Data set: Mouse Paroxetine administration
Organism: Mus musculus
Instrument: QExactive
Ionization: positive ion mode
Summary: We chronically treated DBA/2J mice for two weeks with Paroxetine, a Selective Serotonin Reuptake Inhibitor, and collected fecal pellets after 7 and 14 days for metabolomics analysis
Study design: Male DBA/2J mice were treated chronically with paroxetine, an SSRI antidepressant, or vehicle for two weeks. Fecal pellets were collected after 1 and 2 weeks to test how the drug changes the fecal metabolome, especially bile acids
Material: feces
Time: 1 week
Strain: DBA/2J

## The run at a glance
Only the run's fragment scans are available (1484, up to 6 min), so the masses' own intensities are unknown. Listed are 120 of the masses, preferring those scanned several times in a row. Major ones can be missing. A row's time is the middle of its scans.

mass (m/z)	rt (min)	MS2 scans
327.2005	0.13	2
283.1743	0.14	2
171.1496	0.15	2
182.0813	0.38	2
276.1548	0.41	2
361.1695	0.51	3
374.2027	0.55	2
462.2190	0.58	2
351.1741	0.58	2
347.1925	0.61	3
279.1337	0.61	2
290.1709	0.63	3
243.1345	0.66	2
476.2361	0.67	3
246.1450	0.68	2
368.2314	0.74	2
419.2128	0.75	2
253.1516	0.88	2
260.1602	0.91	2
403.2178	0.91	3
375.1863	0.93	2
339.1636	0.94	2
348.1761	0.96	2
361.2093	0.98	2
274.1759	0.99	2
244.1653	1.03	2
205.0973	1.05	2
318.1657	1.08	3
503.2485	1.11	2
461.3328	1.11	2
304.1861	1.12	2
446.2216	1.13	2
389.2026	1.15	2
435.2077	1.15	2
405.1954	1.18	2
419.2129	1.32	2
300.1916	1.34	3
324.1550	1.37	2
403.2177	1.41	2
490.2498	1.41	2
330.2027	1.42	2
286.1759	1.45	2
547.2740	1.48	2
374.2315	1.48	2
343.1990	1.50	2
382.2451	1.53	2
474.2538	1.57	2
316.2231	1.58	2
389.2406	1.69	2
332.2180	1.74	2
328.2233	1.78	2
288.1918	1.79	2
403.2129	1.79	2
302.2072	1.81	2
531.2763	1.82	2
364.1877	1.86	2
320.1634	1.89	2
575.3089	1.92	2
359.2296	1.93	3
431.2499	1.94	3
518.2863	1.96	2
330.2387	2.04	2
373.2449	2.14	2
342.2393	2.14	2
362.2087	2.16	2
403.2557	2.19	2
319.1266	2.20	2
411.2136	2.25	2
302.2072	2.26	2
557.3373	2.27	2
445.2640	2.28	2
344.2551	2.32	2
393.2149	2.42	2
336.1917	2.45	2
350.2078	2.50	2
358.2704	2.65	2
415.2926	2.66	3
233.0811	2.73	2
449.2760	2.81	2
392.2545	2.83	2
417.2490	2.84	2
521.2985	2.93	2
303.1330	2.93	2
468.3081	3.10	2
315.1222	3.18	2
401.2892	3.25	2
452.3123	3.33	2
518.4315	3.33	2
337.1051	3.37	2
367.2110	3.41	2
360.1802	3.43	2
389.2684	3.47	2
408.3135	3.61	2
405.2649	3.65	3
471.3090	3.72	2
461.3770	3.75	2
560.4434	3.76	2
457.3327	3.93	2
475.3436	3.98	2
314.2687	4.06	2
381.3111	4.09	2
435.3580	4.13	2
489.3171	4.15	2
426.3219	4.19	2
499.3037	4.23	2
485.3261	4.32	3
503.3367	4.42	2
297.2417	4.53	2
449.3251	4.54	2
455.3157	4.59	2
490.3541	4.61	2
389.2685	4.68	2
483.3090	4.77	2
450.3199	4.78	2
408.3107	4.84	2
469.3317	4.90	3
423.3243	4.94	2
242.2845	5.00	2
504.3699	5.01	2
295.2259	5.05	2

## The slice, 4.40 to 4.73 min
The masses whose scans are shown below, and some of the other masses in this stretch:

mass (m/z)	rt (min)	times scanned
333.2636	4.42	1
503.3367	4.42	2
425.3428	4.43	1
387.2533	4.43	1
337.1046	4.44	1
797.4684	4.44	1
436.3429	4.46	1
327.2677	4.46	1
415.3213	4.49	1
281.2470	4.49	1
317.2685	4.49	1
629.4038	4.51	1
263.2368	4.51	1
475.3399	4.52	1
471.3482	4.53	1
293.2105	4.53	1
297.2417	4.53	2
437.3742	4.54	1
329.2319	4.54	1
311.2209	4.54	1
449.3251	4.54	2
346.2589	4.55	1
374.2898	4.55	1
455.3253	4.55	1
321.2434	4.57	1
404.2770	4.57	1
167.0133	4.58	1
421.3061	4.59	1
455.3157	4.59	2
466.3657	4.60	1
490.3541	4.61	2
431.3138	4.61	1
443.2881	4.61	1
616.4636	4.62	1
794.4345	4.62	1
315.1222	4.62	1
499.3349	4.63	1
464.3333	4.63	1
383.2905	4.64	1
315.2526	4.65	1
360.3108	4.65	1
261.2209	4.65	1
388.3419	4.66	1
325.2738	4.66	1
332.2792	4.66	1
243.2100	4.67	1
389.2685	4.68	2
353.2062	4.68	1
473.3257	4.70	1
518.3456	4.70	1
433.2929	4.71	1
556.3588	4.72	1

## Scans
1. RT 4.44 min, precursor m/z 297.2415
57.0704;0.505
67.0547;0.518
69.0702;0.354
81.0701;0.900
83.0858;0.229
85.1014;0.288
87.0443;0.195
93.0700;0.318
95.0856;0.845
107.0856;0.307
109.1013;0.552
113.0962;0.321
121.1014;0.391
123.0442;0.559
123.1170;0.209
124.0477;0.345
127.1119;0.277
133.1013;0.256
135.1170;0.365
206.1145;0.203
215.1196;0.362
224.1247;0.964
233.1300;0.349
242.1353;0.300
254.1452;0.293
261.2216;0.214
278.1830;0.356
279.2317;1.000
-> Composition C18H33O3+; not identified further.
Assigned peaks: m/z 279.2317 C18H31O2+ loss of H2O; m/z 261.2216 C18H29O+ loss of 2 H2O; m/z 135.1170 C10H15+; m/z 133.1013 C10H13+; m/z 127.1119 C8H15O+; m/z 123.1170 C9H15+; m/z 123.0442 C7H7O2+; m/z 121.1014 C9H13+; m/z 113.0962 C7H13O+; m/z 109.1013 C8H13+; m/z 107.0856 C8H11+; m/z 95.0856 C7H11+; m/z 93.0700 C7H9+; m/z 87.0443 C4H7O2+; m/z 85.1014 C6H13+; m/z 83.0858 C6H11+; m/z 81.0701 C6H9+; m/z 69.0702 C5H9+; m/z 67.0547 C5H7+; m/z 57.0704 C4H9+

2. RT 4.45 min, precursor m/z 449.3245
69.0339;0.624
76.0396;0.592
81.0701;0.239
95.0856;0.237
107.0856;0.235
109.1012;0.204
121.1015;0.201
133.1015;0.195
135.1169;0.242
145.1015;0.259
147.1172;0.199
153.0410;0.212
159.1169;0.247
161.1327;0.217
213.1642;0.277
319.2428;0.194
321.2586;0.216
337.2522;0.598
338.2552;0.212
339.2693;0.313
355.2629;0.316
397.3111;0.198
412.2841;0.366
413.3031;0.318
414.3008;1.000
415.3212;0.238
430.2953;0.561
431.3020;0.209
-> Precursor loses 2 H2O to 413.3031. Fragments with one fitting formula: 161.1327 C12H17+, 159.1169 C12H15+, 147.1172 C11H15+, 145.1015 C11H13+, 135.1169 C10H15+, 133.1015 C10H13+, 121.1015 C9H13+, 109.1012 C8H13+, 107.0856 C8H11+, 95.0856 C7H11+, 81.0701 C6H9+, 76.0396 C2H6NO2+, 69.0339 C4H5O+.

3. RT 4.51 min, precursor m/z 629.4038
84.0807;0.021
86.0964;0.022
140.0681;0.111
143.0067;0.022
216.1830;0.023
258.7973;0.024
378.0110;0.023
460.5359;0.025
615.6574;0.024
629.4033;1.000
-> Fragments with one fitting formula: 86.0964 C5H12N+, 84.0807 C5H10N+. Commonly read as 86.0964 (leucine or isoleucine immonium), 84.0807 (lysine or pipecolate immonium), though other structures fit.

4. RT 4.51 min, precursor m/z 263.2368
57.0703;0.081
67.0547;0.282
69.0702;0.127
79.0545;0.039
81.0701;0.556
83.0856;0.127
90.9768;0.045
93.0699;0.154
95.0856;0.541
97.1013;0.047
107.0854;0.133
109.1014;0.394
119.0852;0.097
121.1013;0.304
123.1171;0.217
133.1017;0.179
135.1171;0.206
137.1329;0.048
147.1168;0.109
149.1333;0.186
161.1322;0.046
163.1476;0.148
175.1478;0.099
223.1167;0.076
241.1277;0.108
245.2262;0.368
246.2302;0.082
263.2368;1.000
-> Composition C18H31O+; not identified further. Likely class: Fatty Acyls.
Assigned peaks: m/z 263.2368 C18H31O+ (precursor); m/z 245.2262 C18H29+ loss of H2O; m/z 175.1478 C13H19+ loss of C5H12O; m/z 163.1476 C12H19+; m/z 161.1322 C12H17+; m/z 149.1333 C11H17+; m/z 147.1168 C11H15+; m/z 137.1329 C10H17+; m/z 135.1171 C10H15+; m/z 133.1017 C10H13+; m/z 123.1171 C9H15+; m/z 121.1013 C9H13+; m/z 119.0852 C9H11+; m/z 109.1014 C8H13+; m/z 107.0854 C8H11+; m/z 97.1013 C7H13+; m/z 95.0856 C7H11+; m/z 93.0699 C7H9+; m/z 83.0856 C6H11+; m/z 81.0701 C6H9+; m/z 79.0545 C6H7+; m/z 69.0702 C5H9+; m/z 67.0547 C5H7+; m/z 57.0703 C4H9+

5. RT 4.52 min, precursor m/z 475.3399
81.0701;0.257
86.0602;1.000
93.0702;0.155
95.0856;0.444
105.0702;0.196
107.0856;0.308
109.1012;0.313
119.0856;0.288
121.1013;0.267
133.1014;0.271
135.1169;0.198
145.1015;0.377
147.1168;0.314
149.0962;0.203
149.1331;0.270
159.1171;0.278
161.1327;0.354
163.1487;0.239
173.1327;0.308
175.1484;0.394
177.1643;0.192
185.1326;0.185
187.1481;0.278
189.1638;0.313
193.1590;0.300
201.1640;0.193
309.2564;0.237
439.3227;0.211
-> Likely formula C29H46O5 ([M+H]+, ion C29H47O5+). Likely class: Prenol lipids.
Assigned peaks: m/z 439.3227 C29H43O3+ loss of 2 H2O; m/z 201.1640 C15H21+; m/z 193.1590 C13H21O+; m/z 189.1638 C14H21+; m/z 187.1481 C14H19+; m/z 185.1326 C14H17+; m/z 177.1643 C13H21+; m/z 175.1484 C13H19+; m/z 173.1327 C13H17+; m/z 163.1487 C12H19+; m/z 161.1327 C12H17+; m/z 159.1171 C12H15+; m/z 149.1331 C11H17+; m/z 149.0962 C10H13O+; m/z 147.1168 C11H15+; m/z 145.1015 C11H13+; m/z 135.1169 C10H15+; m/z 133.1014 C10H13+; m/z 121.1013 C9H13+; m/z 119.0856 C9H11+; m/z 109.1012 C8H13+; m/z 107.0856 C8H11+; m/z 105.0702 C8H9+; m/z 95.0856 C7H11+; m/z 93.0702 C7H9+; m/z 81.0701 C6H9+

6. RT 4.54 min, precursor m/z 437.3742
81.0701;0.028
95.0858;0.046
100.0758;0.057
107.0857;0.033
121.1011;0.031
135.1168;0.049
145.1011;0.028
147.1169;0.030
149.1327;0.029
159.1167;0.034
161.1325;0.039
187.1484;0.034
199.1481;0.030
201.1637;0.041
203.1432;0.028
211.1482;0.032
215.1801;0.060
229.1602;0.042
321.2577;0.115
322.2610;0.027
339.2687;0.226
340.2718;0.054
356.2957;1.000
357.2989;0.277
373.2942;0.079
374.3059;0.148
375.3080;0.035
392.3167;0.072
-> Likely CC(CCC(=O)N(C)C)C1CCC2C3CCC4CC(O)CCC4(C)C3CC(O)C12C or a close isomer (C26H45NO3, [M+NH4]+). Likely class: Steroids and steroid derivatives.
Assigned peaks: m/z 392.3167 C24H42NO3+ loss of C2H7N; m/z 374.3059 C24H40NO2+; m/z 356.2957 C24H38NO+; m/z 215.1801 C16H23+; m/z 201.1637 C15H21+; m/z 135.1168 C10H15+; m/z 100.0758 C5H10NO+; m/z 95.0858 C7H11+
Ranked candidates for C26H45NO3 [M+NH4]+: CC(CCC(=O)N(C)C)C1CCC2C3CCC4CC(O)CCC4(C)C3CC(O)C12C: 36%; none of these: 64%

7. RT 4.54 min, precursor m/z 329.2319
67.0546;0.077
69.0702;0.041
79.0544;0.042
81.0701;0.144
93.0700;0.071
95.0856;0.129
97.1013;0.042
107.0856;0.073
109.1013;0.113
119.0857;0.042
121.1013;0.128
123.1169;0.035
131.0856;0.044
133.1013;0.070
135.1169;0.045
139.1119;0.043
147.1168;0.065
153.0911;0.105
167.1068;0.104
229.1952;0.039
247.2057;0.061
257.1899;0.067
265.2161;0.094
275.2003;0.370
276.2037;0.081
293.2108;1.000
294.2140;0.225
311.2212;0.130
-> Composition C18H33O5+; not identified further.
Assigned peaks: m/z 311.2212 C18H31O4+ loss of H2O; m/z 293.2108 C18H29O3+ loss of 2 H2O; m/z 275.2003 C18H27O2+ loss of 3 H2O; m/z 265.2161 C17H29O2+ loss of CH2O2 + H2O; m/z 257.1899 C18H25O+; m/z 247.2057 C17H27O+; m/z 167.1068 C10H15O2+; m/z 153.0911 C9H13O2+; m/z 147.1168 C11H15+; m/z 139.1119 C9H15O+; m/z 135.1169 C10H15+; m/z 133.1013 C10H13+; m/z 131.0856 C10H11+; m/z 121.1013 C9H13+; m/z 119.0857 C9H11+; m/z 109.1013 C8H13+; m/z 107.0856 C8H11+; m/z 97.1013 C7H13+; m/z 95.0856 C7H11+; m/z 93.0700 C7H9+; m/z 81.0701 C6H9+; m/z 79.0544 C6H7+; m/z 69.0702 C5H9+; m/z 67.0546 C5H7+

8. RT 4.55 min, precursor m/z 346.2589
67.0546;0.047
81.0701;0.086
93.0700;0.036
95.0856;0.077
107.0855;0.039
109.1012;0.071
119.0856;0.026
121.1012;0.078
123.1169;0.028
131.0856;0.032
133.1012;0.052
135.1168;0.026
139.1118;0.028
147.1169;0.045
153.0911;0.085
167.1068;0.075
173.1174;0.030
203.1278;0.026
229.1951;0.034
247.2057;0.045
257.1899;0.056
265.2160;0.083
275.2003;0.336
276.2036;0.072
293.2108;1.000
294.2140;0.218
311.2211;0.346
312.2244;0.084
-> Likely formula C18H32O5 ([M+NH4]+, ion C18H36NO5+). Likely class: Fatty Acyls.
Assigned peaks: m/z 311.2211 C18H31O4+ loss of H2O + NH3; m/z 293.2108 C18H29O3+ loss of 2 H2O + NH3; m/z 275.2003 C18H27O2+; m/z 265.2160 C17H29O2+; m/z 257.1899 C18H25O+; m/z 247.2057 C17H27O+; m/z 167.1068 C10H15O2+; m/z 153.0911 C9H13O2+; m/z 147.1169 C11H15+; m/z 133.1012 C10H13+; m/z 121.1012 C9H13+; m/z 109.1012 C8H13+; m/z 95.0856 C7H11+; m/z 81.0701 C6H9+; m/z 67.0546 C5H7+

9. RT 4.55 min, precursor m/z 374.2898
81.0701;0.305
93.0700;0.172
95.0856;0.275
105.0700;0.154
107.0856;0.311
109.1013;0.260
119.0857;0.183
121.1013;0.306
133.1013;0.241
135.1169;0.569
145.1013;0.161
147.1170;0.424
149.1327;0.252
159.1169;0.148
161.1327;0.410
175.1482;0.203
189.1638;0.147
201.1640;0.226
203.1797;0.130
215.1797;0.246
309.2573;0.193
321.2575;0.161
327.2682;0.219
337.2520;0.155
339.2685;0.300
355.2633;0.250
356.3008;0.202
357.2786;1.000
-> Best ion formula, uncertain: C20H40NO5+.
Assigned peaks: m/z 203.1797 C15H23+; m/z 201.1640 C15H21+; m/z 189.1638 C14H21+; m/z 175.1482 C13H19+; m/z 161.1327 C12H17+; m/z 159.1169 C12H15+; m/z 149.1327 C11H17+; m/z 147.1170 C11H15+; m/z 145.1013 C11H13+; m/z 135.1169 C10H15+; m/z 133.1013 C10H13+; m/z 121.1013 C9H13+; m/z 119.0857 C9H11+; m/z 109.1013 C8H13+; m/z 107.0856 C8H11+; m/z 105.0700 C8H9+; m/z 95.0856 C7H11+; m/z 93.0700 C7H9+; m/z 81.0701 C6H9+

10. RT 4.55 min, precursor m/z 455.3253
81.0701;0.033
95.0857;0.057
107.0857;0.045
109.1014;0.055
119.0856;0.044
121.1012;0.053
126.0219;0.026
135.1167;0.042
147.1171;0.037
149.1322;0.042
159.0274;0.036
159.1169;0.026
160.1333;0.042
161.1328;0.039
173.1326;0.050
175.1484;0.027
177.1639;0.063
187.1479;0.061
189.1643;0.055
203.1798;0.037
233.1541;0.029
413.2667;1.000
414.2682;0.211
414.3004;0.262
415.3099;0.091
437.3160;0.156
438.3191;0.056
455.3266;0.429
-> Precursor loses H2O to 437.3160. Fragments with one fitting formula: 173.1326 C13H17+, 121.1012 C9H13+, 109.1014 C8H13+, 95.0857 C7H11+.

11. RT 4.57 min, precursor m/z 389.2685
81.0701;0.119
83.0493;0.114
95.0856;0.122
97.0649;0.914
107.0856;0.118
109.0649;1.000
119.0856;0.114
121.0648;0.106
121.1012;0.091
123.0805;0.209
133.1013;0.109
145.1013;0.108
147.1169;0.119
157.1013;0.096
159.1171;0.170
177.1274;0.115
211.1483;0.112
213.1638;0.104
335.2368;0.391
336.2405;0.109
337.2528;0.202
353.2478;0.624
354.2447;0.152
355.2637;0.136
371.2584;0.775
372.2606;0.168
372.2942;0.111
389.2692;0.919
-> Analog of Algestone (CC(=O)C1(O)C(O)CC2C3CC=C4CC(=O)CCC4(C)C3CCC21C); mass difference +42.0470, +C3H6. 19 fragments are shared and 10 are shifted. Formula C24H36O4, [M+H]+. The formula is firmer than the structure.
Assigned peaks: m/z 389.2692 C24H37O4+ (precursor); m/z 371.2584 C24H35O3+ loss of H2O; m/z 353.2478 C24H33O2+ loss of 2 H2O; m/z 335.2368 C24H31O+ loss of 3 H2O; m/z 213.1638 C16H21+; m/z 211.1483 C16H19+; m/z 159.1171 C12H15+; m/z 157.1013 C12H13+; m/z 147.1169 C11H15+; m/z 145.1013 C11H13+; m/z 133.1013 C10H13+; m/z 123.0805 C8H11O+; m/z 121.1012 C9H13+; m/z 121.0648 C8H9O+; m/z 119.0856 C9H11+; m/z 109.0649 C7H9O+; m/z 107.0856 C8H11+; m/z 97.0649 C6H9O+; m/z 95.0856 C7H11+; m/z 83.0493 C5H7O+; m/z 81.0701 C6H9+

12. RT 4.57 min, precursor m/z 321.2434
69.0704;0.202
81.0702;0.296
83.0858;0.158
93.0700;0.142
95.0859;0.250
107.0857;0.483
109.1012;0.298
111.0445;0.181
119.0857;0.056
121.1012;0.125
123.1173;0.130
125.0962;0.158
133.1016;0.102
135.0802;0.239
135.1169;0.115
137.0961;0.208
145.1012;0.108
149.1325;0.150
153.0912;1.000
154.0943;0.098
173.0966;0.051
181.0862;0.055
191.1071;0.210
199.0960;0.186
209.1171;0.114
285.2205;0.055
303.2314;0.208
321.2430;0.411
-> Composition C20H33O3+; not identified further.
Assigned peaks: m/z 321.2430 C20H33O3+ (precursor); m/z 303.2314 C20H31O2+ loss of H2O; m/z 285.2205 C20H29O+ loss of 2 H2O; m/z 209.1171 C12H17O3+; m/z 191.1071 C12H15O2+; m/z 181.0862 C10H13O3+; m/z 173.0966 C12H13O+; m/z 153.0912 C9H13O2+; m/z 149.1325 C11H17+; m/z 145.1012 C11H13+; m/z 137.0961 C9H13O+; m/z 135.1169 C10H15+; m/z 135.0802 C9H11O+; m/z 133.1016 C10H13+; m/z 125.0962 C8H13O+; m/z 123.1173 C9H15+; m/z 121.1012 C9H13+; m/z 119.0857 C9H11+; m/z 111.0445 C6H7O2+; m/z 109.1012 C8H13+; m/z 107.0857 C8H11+; m/z 95.0859 C7H11+; m/z 93.0700 C7H9+; m/z 83.0858 C6H11+; m/z 81.0702 C6H9+; m/z 69.0704 C5H9+

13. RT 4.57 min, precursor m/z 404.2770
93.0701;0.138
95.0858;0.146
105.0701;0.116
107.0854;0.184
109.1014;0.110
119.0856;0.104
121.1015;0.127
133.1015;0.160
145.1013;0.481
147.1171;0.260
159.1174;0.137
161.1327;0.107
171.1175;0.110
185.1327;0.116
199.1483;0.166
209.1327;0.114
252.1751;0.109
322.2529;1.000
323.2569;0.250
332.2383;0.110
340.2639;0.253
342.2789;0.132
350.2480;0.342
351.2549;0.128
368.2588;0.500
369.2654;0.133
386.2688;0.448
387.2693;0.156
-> Composition C24H38NO4+; not identified further. Likely class: Steroids and steroid derivatives.
Assigned peaks: m/z 386.2688 C24H36NO3+ loss of H2O; m/z 369.2654 C24H35NO2+•; m/z 368.2588 C24H34NO2+ loss of 2 H2O; m/z 351.2549 C21H35O4+ loss of C3H3N; m/z 350.2480 C24H32NO+ loss of 3 H2O; m/z 342.2789 C23H36NO+ loss of CH2O3; m/z 340.2639 C23H34NO+ loss of CH2O2 + H2O; m/z 332.2383 C24H30N+; m/z 322.2529 C23H32N+; m/z 209.1327 C16H17+; m/z 199.1483 C15H19+; m/z 185.1327 C14H17+; m/z 171.1175 C13H15+; m/z 161.1327 C12H17+; m/z 159.1174 C12H15+; m/z 147.1171 C11H15+; m/z 145.1013 C11H13+; m/z 133.1015 C10H13+; m/z 121.1015 C9H13+; m/z 119.0856 C9H11+; m/z 109.1014 C8H13+; m/z 107.0854 C8H11+; m/z 105.0701 C8H9+; m/z 95.0858 C7H11+; m/z 93.0701 C7H9+

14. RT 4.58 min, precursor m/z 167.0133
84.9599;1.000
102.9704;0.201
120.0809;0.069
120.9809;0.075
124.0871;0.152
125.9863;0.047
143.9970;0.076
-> Likely inorganic or metal-containing ion.

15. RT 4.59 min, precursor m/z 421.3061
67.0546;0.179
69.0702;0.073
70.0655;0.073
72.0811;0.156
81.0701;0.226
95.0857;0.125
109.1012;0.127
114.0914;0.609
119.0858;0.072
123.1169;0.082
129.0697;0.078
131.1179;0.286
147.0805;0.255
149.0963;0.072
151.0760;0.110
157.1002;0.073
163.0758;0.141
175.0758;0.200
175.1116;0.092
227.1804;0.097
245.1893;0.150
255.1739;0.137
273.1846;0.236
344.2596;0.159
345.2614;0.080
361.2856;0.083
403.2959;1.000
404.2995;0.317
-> Likely formula C24H40N2O4 ([M+H]+, ion C24H41N2O4+).
Assigned peaks: m/z 403.2959 C24H39N2O3+ loss of H2O; m/z 361.2856 C22H37N2O2+ loss of C2H4O2; m/z 344.2596 C22H34NO2+ loss of C2H7NO2; m/z 273.1846 C18H25O2+; m/z 245.1893 C17H25O+; m/z 227.1804 C17H23+; m/z 175.1116 C12H15O+; m/z 175.0758 C11H11O2+; m/z 163.0758 C10H11O2+; m/z 151.0760 C9H11O2+; m/z 149.0963 C10H13O+; m/z 147.0805 C10H11O+; m/z 131.1179 C6H15N2O+; m/z 129.0697 C10H9+; m/z 123.1169 C9H15+; m/z 119.0858 C9H11+; m/z 114.0914 C6H12NO+; m/z 109.1012 C8H13+; m/z 95.0857 C7H11+; m/z 81.0701 C6H9+; m/z 72.0811 C4H10N+; m/z 70.0655 C4H8N+; m/z 69.0702 C5H9+; m/z 67.0546 C5H7+

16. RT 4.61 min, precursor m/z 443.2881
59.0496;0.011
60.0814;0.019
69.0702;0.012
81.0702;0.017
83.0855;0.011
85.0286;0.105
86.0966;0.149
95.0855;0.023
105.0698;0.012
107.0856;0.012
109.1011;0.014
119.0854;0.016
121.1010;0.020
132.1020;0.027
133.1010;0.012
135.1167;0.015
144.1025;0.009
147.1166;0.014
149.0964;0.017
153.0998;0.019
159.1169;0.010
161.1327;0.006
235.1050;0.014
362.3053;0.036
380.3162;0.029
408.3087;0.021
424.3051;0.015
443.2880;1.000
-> Appears at about the same time as scan 15, and together they fit one molecule, C24H40N2O4, as [M+H]+ there and [M+Na]+ here. The ion is then C24H40N2NaO4+.
Assigned peaks: m/z 443.2880 C24H40N2NaO4+ (precursor); m/z 362.3053 C23H40NO2+ loss of CNNaO2; m/z 235.1050 C10H16N2NaO3+; m/z 161.1327 C12H17+; m/z 159.1169 C12H15+; m/z 153.0998 C6H14N2NaO+; m/z 149.0964 C10H13O+; m/z 147.1166 C11H15+; m/z 144.1025 C7H14NO2+; m/z 135.1167 C10H15+; m/z 133.1010 C10H13+; m/z 132.1020 C6H14NO2+; m/z 121.1010 C9H13+; m/z 119.0854 C9H11+; m/z 109.1011 C8H13+; m/z 107.0856 C8H11+; m/z 105.0698 C8H9+; m/z 95.0855 C7H11+; m/z 86.0966 C5H12N+; m/z 85.0286 C4H5O2+; m/z 83.0855 C6H11+; m/z 81.0702 C6H9+; m/z 69.0702 C5H9+; m/z 60.0814 C3H10N+; m/z 59.0496 C3H7O+

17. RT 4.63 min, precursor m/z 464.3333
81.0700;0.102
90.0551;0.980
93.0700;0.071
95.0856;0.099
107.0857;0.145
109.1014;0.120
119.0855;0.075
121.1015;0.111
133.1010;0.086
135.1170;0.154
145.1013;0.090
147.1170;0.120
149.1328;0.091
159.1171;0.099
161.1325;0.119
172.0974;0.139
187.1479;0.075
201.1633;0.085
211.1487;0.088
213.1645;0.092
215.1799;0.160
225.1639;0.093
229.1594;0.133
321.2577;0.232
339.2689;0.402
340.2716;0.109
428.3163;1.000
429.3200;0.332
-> Best ion formula, uncertain: C25H47NNaO5+. Another ion of the same compound would help confirm this.
Assigned peaks: m/z 339.2689 C24H35O+; m/z 321.2577 C24H33+; m/z 229.1594 C16H21O+; m/z 225.1639 C17H21+; m/z 215.1799 C16H23+; m/z 213.1645 C16H21+; m/z 211.1487 C16H19+; m/z 201.1633 C15H21+; m/z 187.1479 C14H19+; m/z 172.0974 C8H14NO3+; m/z 161.1325 C12H17+; m/z 159.1171 C12H15+; m/z 149.1328 C11H17+; m/z 147.1170 C11H15+; m/z 145.1013 C11H13+; m/z 135.1170 C10H15+; m/z 133.1010 C10H13+; m/z 121.1015 C9H13+; m/z 119.0855 C9H11+; m/z 109.1014 C8H13+; m/z 107.0857 C8H11+; m/z 95.0856 C7H11+; m/z 93.0700 C7H9+; m/z 90.0551 C3H8NO2+; m/z 81.0700 C6H9+

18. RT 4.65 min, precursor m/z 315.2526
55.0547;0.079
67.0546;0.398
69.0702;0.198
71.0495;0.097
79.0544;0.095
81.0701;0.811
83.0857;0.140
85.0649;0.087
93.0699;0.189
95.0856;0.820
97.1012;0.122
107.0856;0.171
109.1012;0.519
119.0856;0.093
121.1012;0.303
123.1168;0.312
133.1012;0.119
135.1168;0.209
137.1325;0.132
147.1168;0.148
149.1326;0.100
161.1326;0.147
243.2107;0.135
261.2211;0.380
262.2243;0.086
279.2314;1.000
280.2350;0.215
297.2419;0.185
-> Likely formula C18H34O4 ([M+H]+, ion C18H35O4+).
Assigned peaks: m/z 297.2419 C18H33O3+ loss of H2O; m/z 279.2314 C18H31O2+ loss of 2 H2O; m/z 261.2211 C18H29O+ loss of 3 H2O; m/z 243.2107 C18H27+; m/z 161.1326 C12H17+; m/z 149.1326 C11H17+; m/z 147.1168 C11H15+; m/z 137.1325 C10H17+; m/z 135.1168 C10H15+; m/z 133.1012 C10H13+; m/z 123.1168 C9H15+; m/z 121.1012 C9H13+; m/z 119.0856 C9H11+; m/z 109.1012 C8H13+; m/z 107.0856 C8H11+; m/z 97.1012 C7H13+; m/z 95.0856 C7H11+; m/z 93.0699 C7H9+; m/z 85.0649 C5H9O+; m/z 83.0857 C6H11+; m/z 81.0701 C6H9+; m/z 79.0544 C6H7+; m/z 71.0495 C4H7O+; m/z 69.0702 C5H9+; m/z 67.0546 C5H7+; m/z 55.0547 C4H7+
Ranked candidates for C18H34O4 [M+H]+: 18-hydroxy-(9,10)-epoxy-octadecanoate, O=C(O)CCCCCCCC1OC1CCCCCCCCO: 10%; none of these: 90%

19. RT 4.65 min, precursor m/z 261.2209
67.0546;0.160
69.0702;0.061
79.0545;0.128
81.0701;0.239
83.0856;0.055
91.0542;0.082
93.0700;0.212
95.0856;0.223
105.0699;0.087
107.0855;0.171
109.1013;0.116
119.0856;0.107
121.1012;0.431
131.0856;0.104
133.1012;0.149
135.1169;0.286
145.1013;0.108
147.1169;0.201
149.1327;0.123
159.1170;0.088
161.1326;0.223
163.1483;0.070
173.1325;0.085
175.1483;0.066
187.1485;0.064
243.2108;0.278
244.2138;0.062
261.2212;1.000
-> Composition C18H29O+; not identified further.
Assigned peaks: m/z 261.2212 C18H29O+ (precursor); m/z 243.2108 C18H27+ loss of H2O; m/z 187.1485 C14H19+ loss of C4H10O; m/z 175.1483 C13H19+ loss of C5H10O; m/z 173.1325 C13H17+ loss of C5H12O; m/z 163.1483 C12H19+ loss of C6H10O; m/z 161.1326 C12H17+; m/z 159.1170 C12H15+; m/z 149.1327 C11H17+; m/z 147.1169 C11H15+; m/z 145.1013 C11H13+; m/z 135.1169 C10H15+; m/z 133.1012 C10H13+; m/z 131.0856 C10H11+; m/z 121.1012 C9H13+; m/z 119.0856 C9H11+; m/z 109.1013 C8H13+; m/z 107.0855 C8H11+; m/z 105.0699 C8H9+; m/z 95.0856 C7H11+; m/z 93.0700 C7H9+; m/z 91.0542 C7H7+; m/z 83.0856 C6H11+; m/z 81.0701 C6H9+; m/z 79.0545 C6H7+; m/z 69.0702 C5H9+; m/z 67.0546 C5H7+

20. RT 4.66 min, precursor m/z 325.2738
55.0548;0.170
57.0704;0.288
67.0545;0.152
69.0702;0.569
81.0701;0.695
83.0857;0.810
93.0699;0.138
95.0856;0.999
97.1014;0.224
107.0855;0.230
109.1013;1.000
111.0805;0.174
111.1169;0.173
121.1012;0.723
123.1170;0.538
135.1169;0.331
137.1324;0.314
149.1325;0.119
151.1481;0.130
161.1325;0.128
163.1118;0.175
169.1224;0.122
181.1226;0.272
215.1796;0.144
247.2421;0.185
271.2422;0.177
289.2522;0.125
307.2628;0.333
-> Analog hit: FA 16:1 | [M+H]+ | delta +70.0419 | +C4H6O. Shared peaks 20, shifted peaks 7. So [M+H]+ of C20H36O3. The formula is firmer than the structure.
Assigned peaks: m/z 307.2628 C20H35O2+ loss of H2O; m/z 289.2522 C20H33O+ loss of 2 H2O; m/z 181.1226 C11H17O2+; m/z 169.1224 C10H17O2+; m/z 163.1118 C11H15O+; m/z 151.1481 C11H19+; m/z 149.1325 C11H17+; m/z 137.1324 C10H17+; m/z 135.1169 C10H15+; m/z 123.1170 C9H15+; m/z 121.1012 C9H13+; m/z 111.1169 C8H15+; m/z 111.0805 C7H11O+; m/z 109.1013 C8H13+; m/z 107.0855 C8H11+; m/z 97.1014 C7H13+; m/z 95.0856 C7H11+; m/z 93.0699 C7H9+; m/z 83.0857 C6H11+; m/z 81.0701 C6H9+; m/z 69.0702 C5H9+; m/z 67.0545 C5H7+; m/z 57.0704 C4H9+; m/z 55.0548 C4H7+

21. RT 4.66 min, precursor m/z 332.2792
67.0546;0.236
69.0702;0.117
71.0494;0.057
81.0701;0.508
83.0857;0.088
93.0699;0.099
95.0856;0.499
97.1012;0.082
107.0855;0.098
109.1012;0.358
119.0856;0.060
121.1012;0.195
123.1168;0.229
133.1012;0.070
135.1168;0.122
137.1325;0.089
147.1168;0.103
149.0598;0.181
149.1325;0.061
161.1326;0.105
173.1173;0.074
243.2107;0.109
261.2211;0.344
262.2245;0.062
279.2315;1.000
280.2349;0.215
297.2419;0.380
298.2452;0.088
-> Comes out with scan 18, and together they fit one molecule, C18H34O4, as [M+H]+ there and [M+NH4]+ here. The ion is then C18H38NO4+.
Assigned peaks: m/z 297.2419 C18H33O3+ loss of H2O + NH3; m/z 279.2315 C18H31O2+ loss of 2 H2O + NH3; m/z 261.2211 C18H29O+; m/z 243.2107 C18H27+; m/z 173.1173 C9H17O3+; m/z 161.1326 C12H17+; m/z 149.1325 C11H17+; m/z 147.1168 C11H15+; m/z 137.1325 C10H17+; m/z 135.1168 C10H15+; m/z 133.1012 C10H13+; m/z 123.1168 C9H15+; m/z 121.1012 C9H13+; m/z 119.0856 C9H11+; m/z 109.1012 C8H13+; m/z 107.0855 C8H11+; m/z 97.1012 C7H13+; m/z 95.0856 C7H11+; m/z 93.0699 C7H9+; m/z 83.0857 C6H11+; m/z 81.0701 C6H9+; m/z 71.0494 C4H7O+; m/z 69.0702 C5H9+; m/z 67.0546 C5H7+

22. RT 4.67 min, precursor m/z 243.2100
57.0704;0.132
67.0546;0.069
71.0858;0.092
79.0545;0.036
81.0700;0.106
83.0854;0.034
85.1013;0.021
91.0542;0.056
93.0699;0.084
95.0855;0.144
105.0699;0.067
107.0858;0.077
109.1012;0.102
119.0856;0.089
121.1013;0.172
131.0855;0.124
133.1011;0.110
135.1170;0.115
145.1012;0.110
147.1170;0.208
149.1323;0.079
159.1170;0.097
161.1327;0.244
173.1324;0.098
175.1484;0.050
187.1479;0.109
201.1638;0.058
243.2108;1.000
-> Composition C18H27+; not identified further.
Assigned peaks: m/z 243.2108 C18H27+ (precursor); m/z 201.1638 C15H21+ loss of C3H6; m/z 187.1479 C14H19+ loss of C4H8; m/z 175.1484 C13H19+ loss of C5H8; m/z 173.1324 C13H17+ loss of C5H10; m/z 161.1327 C12H17+ loss of C6H10; m/z 159.1170 C12H15+ loss of C6H12; m/z 149.1323 C11H17+ loss of C7H10; m/z 147.1170 C11H15+ loss of C7H12; m/z 145.1012 C11H13+ loss of C7H14; m/z 135.1170 C10H15+; m/z 133.1011 C10H13+; m/z 131.0855 C10H11+; m/z 121.1013 C9H13+; m/z 119.0856 C9H11+; m/z 109.1012 C8H13+; m/z 107.0858 C8H11+; m/z 105.0699 C8H9+; m/z 95.0855 C7H11+; m/z 93.0699 C7H9+; m/z 91.0542 C7H7+; m/z 85.1013 C6H13+; m/z 83.0854 C6H11+; m/z 81.0700 C6H9+; m/z 79.0545 C6H7+; m/z 71.0858 C5H11+; m/z 67.0546 C5H7+; m/z 57.0704 C4H9+
Ranked candidates for C18H28O [M+H-H2O]+: CCC=CCC=CCC=CC=CC(O)CC=CCC (in silico): 4%; CCC=CCC=CC=CC(O)CC=CCC=CCC (in silico): 3%; CCC=CCC=CCC=CCC=CC=CC(O)CC (in silico): 3%; none of these: 90%

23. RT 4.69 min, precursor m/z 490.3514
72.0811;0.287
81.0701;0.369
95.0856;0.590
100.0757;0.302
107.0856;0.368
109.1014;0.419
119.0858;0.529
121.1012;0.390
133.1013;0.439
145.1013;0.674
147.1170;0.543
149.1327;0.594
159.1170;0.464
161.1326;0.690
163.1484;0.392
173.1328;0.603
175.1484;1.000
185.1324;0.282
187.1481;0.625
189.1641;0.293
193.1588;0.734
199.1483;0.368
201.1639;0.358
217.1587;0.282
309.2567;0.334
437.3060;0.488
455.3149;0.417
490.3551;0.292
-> Composition C29H48NO5+; not identified further.
Assigned peaks: m/z 490.3551 C29H48NO5+ (precursor); m/z 455.3149 C29H43O4+ loss of H2O + NH3; m/z 437.3060 C29H41O3+ loss of 2 H2O + NH3; m/z 309.2567 C23H33+; m/z 217.1587 C15H21O+; m/z 201.1639 C15H21+; m/z 199.1483 C15H19+; m/z 193.1588 C13H21O+; m/z 189.1641 C14H21+; m/z 187.1481 C14H19+; m/z 185.1324 C14H17+; m/z 175.1484 C13H19+; m/z 173.1328 C13H17+; m/z 163.1484 C12H19+; m/z 161.1326 C12H17+; m/z 159.1170 C12H15+; m/z 149.1327 C11H17+; m/z 147.1170 C11H15+; m/z 145.1013 C11H13+; m/z 133.1013 C10H13+; m/z 121.1012 C9H13+; m/z 119.0858 C9H11+; m/z 109.1014 C8H13+; m/z 107.0856 C8H11+; m/z 95.0856 C7H11+; m/z 81.0701 C6H9+

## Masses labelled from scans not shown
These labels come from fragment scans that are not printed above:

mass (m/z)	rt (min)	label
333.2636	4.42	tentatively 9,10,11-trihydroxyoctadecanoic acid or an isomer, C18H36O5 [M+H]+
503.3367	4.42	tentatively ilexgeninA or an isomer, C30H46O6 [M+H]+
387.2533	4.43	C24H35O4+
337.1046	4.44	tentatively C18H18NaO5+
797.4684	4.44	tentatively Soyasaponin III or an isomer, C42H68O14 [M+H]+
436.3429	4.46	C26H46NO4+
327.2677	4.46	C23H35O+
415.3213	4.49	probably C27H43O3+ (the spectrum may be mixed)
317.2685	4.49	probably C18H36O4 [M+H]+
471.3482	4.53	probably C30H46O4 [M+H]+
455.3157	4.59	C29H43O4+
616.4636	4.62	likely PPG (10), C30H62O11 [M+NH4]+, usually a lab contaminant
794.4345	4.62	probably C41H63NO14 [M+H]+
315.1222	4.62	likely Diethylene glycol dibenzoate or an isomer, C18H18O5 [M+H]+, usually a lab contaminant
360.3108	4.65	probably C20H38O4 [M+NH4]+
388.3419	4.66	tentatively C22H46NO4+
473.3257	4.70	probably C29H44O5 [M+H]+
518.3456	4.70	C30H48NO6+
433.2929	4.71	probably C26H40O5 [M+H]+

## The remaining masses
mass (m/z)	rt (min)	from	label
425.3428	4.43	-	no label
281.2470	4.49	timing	probably [M+H-2H2O]+ of the molecule that gives 317.2685 (C18H36O4)
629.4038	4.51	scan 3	no label
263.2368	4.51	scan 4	C18H31O+
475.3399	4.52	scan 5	probably C29H46O5 [M+H]+
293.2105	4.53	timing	probably [M+H-2H2O]+ of the molecule that gives 346.2589 (C18H32O5)
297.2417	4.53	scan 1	C18H33O3+
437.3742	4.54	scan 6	likely CC(CCC(=O)N(C)C)C1CCC2C3CCC4CC(O)CCC4(C)C3CC(O)C12C or an isomer, C26H45NO3 [M+NH4]+
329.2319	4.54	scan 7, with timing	probably [M+H]+ of the molecule that gives 346.2589 (C18H32O5)
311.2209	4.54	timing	probably [M+H-H2O]+ of the molecule that gives 346.2589 (C18H32O5)
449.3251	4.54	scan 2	no label
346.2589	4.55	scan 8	probably C18H32O5 [M+NH4]+
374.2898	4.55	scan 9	tentatively C20H40NO5+
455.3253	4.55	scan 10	no label
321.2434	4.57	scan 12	C20H33O3+
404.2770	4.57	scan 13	C24H38NO4+
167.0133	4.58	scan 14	probably an inorganic or metal-containing ion
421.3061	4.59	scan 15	probably C24H40N2O4 [M+H]+
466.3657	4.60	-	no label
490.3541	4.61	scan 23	C29H48NO5+
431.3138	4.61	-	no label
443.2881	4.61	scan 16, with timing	probably [M+Na]+ of the molecule that gives 421.3061 (C24H40N2O4)
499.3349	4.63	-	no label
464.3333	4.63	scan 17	tentatively C25H47NNaO5+
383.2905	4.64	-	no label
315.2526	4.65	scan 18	probably C18H34O4 [M+H]+
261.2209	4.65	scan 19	C18H29O+
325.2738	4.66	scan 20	probably C20H36O3 [M+H]+
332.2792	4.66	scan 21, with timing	probably [M+NH4]+ of the molecule that gives 315.2526 (C18H34O4)
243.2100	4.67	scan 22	C18H27+
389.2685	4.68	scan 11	probably C24H36O4 [M+H]+
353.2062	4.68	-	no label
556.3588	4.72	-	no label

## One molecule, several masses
- At 4.49 min, 2 masses probably come from one molecule, C18H36O4: 317.2685 [M+H]+ and 281.2470 [M+H-2H2O]+.
- At 4.55 min, 4 masses probably come from one molecule, C18H32O5: 346.2589 [M+NH4]+, 329.2319 [M+H]+, 311.2209 [M+H-H2O]+ and 293.2105 [M+H-2H2O]+.
- At 4.59 min, 2 masses probably come from one molecule, C24H40N2O4: 421.3061 [M+H]+ and 443.2881 [M+Na]+.
- At 4.65 min, 2 masses probably come from one molecule, C18H34O4: 315.2526 [M+H]+ and 332.2792 [M+NH4]+.